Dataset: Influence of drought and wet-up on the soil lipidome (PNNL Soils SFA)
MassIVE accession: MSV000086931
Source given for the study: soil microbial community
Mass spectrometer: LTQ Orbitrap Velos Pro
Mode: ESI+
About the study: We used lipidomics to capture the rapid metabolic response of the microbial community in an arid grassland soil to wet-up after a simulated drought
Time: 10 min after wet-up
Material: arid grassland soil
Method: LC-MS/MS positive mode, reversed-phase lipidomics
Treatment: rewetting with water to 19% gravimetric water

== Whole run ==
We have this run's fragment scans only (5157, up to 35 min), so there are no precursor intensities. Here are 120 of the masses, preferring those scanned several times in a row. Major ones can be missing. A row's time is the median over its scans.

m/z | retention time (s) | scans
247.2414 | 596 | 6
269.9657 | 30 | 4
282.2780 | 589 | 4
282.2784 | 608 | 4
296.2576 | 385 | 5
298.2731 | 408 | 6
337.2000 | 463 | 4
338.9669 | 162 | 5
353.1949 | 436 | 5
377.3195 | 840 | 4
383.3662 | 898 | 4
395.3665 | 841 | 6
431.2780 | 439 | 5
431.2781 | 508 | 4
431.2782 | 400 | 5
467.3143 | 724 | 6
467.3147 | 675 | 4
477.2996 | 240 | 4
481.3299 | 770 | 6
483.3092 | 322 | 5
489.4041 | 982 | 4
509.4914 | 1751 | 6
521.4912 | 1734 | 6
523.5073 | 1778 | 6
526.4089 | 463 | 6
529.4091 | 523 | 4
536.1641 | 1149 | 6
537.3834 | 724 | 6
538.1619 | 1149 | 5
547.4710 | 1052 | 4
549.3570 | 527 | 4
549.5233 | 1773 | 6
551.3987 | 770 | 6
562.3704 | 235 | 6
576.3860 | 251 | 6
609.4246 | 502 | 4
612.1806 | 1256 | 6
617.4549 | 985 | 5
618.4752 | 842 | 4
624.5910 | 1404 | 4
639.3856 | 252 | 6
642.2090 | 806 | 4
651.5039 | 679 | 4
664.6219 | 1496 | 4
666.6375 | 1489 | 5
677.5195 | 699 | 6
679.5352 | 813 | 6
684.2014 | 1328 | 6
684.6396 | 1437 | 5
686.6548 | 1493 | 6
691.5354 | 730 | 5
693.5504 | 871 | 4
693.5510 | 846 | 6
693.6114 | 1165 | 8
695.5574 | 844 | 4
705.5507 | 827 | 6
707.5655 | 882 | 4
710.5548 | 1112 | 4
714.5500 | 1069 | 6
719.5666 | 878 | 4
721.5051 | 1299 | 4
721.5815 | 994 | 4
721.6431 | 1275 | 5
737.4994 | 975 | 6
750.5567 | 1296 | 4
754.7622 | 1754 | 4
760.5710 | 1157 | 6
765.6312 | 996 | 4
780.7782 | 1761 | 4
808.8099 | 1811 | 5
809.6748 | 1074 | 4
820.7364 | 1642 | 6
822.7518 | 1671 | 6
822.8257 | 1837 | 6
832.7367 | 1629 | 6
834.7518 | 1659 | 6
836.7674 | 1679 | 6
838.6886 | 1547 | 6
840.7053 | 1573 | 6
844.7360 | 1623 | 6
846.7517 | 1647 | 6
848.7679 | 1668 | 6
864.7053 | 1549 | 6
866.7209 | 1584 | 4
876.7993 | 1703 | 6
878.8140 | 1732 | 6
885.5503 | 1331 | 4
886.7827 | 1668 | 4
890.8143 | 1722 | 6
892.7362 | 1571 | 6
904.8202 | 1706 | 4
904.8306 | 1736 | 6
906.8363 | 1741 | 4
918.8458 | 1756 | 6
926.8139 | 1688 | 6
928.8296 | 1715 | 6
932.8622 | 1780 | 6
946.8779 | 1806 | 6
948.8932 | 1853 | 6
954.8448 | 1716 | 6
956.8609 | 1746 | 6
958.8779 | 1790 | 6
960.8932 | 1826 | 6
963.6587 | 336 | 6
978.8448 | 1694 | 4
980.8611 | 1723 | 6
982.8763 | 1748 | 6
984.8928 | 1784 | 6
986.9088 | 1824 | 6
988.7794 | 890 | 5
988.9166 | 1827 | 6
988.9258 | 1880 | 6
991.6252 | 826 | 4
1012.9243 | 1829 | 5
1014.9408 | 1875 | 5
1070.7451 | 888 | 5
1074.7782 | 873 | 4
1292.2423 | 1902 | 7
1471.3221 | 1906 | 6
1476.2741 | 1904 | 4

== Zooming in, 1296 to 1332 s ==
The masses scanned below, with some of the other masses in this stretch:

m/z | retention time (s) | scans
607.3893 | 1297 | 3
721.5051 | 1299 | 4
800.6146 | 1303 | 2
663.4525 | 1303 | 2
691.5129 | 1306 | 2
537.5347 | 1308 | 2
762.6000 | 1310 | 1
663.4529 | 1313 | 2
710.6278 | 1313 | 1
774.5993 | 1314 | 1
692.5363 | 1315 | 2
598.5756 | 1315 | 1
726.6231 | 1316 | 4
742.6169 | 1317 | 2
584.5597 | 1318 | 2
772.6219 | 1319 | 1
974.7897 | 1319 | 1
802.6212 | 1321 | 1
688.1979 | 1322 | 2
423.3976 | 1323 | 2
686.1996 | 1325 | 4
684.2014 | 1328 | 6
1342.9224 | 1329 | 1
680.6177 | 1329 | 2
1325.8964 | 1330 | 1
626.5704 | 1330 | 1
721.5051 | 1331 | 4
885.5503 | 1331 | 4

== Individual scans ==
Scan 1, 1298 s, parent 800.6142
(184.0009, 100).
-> Tentative composition C45H87NO8P+. Confidence 0.65. Likely class: Glycerophospholipids.

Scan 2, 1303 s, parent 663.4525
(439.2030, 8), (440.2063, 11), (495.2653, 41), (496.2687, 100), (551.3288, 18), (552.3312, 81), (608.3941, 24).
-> Ion formula C42H64O4P+; adduct and structure open.

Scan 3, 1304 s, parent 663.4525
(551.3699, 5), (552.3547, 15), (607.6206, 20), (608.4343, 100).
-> [M+H]+ of C42H63O4P, probably Tris(2,4-di-tert-butylphenyl)phosphate, CC(C)(C)c1ccc(OP(=O)(Oc2ccc(C(C)(C)C)cc2C(C)(C)C)Oc2ccc(C(C)(C)C)cc2C(C)(C)C)c(C(C)(C)C)c1. A better scan would help confirm this. Confidence 0.77.
Ranked candidates for C42H63O4P [M+H]+: Tris(2,4-di-tert-butylphenyl)phosphate, CC(C)(C)c1ccc(OP(=O)(Oc2ccc(C(C)(C)C)cc2C(C)(C)C)Oc2ccc(C(C)(C)C)cc2C(C)(C)C)c(C(C)(C)C)c1, p=0.77; none of these, p=0.23

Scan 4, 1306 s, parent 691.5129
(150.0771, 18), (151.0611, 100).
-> Fragments with one fitting formula: 151.0611 C6H7N4O+, 150.0771 C6H8N5+.

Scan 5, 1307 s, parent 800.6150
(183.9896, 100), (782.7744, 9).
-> Tentative composition C45H87NO8P+. A better scan would help confirm this. Some main peaks are unassigned, so the spectrum may be mixed.

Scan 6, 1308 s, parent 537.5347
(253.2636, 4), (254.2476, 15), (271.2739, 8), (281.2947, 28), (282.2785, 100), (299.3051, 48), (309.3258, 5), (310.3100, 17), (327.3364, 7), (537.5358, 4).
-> [M+H]+ of C34H68N2O2; a weak lead is N-[2-(hexadecanoylamino)ethyl]hexadecanamide, CCCCCCCCCCCCCCCC(=O)NCCNC(=O)CCCCCCCCCCCCCCC or something close to it. Confidence 0.57.

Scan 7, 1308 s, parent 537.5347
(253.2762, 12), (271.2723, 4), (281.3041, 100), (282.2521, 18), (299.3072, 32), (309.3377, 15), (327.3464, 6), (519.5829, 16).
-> Ion formula C34H69N2O2+; adduct and structure open. A better scan would help confirm this. Some main peaks are unassigned, so the spectrum may be mixed.

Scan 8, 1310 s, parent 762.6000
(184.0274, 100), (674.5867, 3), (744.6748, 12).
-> Tentative composition C42H85NO8P+. A better scan would help confirm this. Confidence 0.70.

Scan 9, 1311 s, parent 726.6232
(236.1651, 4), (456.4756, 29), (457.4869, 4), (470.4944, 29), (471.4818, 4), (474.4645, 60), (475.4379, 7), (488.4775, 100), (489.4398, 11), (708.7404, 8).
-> Ion formula C43H84NO7+; adduct and structure open. A better scan would help confirm this. Confidence 0.98.

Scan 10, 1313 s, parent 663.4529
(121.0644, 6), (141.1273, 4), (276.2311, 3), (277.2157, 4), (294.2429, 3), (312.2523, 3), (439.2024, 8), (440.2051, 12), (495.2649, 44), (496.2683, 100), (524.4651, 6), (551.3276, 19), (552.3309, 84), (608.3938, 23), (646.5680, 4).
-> Ion formula C42H64O4P+; adduct and structure open.

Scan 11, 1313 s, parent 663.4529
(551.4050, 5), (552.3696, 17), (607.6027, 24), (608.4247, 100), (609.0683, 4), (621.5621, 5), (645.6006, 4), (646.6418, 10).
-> Ion formula C42H64O4P+; adduct and structure open. A better scan would help confirm this.

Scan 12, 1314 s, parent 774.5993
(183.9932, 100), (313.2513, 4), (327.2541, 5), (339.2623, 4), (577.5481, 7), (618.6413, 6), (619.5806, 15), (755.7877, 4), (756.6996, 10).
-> Tentative composition C43H85NO8P+. A better scan would help confirm this.

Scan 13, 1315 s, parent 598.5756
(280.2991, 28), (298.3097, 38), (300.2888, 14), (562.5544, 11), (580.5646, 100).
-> Mass differences fit H2O to 580.5646, 2 H2O to 562.5544. Tentatively the lipid Cer 37:0;O3 (C37H75NO4, [M+H]+). Confidence 0.60.

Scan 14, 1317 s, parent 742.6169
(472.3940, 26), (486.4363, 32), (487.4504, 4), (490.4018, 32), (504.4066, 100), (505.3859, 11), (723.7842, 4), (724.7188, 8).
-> Ion formula C43H84NO8+; adduct and structure open. A better scan would help confirm this.

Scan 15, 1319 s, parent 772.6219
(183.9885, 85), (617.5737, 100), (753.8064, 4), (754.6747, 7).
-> Tentative composition C44H87NO7P+. A better scan would help confirm this. Confidence 0.63.

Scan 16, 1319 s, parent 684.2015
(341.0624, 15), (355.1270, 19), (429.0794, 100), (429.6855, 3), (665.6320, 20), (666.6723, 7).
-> Reads as siloxane background ion. A better scan would help confirm this. Confidence 0.93.

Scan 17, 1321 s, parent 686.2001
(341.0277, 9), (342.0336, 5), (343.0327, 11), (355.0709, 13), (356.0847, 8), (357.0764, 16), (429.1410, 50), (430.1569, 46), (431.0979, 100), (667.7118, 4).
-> Reads as siloxane background ion. A better scan would help confirm this. Confidence 0.93.

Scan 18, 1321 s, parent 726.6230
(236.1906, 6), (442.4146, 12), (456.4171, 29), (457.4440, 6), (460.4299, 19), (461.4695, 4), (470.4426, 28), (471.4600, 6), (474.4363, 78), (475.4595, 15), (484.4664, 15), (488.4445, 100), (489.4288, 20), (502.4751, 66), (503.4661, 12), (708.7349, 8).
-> Ion formula C43H84NO7+; adduct and structure open. A better scan would help confirm this. Confidence 0.98.

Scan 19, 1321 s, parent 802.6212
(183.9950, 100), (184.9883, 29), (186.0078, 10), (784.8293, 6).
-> Tentative composition C45H87NO8P+. The selected precursor is its M+2 isotope peak. Confidence 0.51.

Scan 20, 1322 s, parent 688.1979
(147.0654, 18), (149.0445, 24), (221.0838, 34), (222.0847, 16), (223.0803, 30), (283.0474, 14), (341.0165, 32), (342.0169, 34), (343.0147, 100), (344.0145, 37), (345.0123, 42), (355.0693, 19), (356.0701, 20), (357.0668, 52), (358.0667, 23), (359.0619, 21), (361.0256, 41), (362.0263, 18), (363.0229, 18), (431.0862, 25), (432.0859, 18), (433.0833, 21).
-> Tentative formulas, best first: C29H39NO16P+, score 0.19.

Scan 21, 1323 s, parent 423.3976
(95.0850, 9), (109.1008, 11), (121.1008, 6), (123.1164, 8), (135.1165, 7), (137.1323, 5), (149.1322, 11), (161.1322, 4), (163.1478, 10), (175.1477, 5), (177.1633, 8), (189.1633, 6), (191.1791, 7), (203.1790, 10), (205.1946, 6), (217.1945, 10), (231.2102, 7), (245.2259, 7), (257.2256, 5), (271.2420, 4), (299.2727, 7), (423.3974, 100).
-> Tentative composition C31H51+. Confidence 0.81.

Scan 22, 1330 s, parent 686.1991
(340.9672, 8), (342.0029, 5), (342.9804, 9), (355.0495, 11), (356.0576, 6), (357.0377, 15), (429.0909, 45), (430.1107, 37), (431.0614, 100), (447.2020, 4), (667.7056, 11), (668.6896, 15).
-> Reads as siloxane background ion. A better scan would help confirm this. Confidence 0.93.

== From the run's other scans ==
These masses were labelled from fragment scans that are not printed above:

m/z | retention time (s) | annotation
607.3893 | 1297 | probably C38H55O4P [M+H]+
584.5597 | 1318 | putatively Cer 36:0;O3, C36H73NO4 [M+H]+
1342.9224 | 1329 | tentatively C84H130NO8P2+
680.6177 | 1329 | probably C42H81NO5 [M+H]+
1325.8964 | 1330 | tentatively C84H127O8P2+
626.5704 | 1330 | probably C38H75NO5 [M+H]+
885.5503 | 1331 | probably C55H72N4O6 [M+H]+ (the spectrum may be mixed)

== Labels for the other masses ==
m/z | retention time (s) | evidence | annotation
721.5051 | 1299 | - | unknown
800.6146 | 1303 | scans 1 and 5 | tentatively C45H87NO8P+
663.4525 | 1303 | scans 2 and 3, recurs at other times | likely Tris(2,4-di-tert-butylphenyl)phosphate, C42H63O4P [M+H]+, usually a lab contaminant (perhaps background, or a peak's tail)
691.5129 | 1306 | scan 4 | unknown
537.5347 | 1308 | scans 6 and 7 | tentatively N-[2-(hexadecanoylamino)ethyl]hexadecanamide or an isomer, C34H68N2O2 [M+H]+, usually a lab contaminant
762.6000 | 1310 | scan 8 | tentatively C42H85NO8P+
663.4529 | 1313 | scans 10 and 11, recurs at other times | probably C42H64O4P+ (perhaps background, or a peak's tail)
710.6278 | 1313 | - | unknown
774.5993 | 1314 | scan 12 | tentatively C43H85NO8P+
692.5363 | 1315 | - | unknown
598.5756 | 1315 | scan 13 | tentatively Cer 37:0;O3, C37H75NO4 [M+H]+
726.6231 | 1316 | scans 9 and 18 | probably C43H84NO7+
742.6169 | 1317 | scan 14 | probably C43H84NO8+
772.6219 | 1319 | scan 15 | tentatively C44H87NO7P+
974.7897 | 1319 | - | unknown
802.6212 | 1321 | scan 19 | perhaps an isotope peak of C45H87NO8P+
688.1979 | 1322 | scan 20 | unknown
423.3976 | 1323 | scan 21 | tentatively C31H51+
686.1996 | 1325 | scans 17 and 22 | probably a siloxane background ion
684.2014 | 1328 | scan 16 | probably a siloxane background ion
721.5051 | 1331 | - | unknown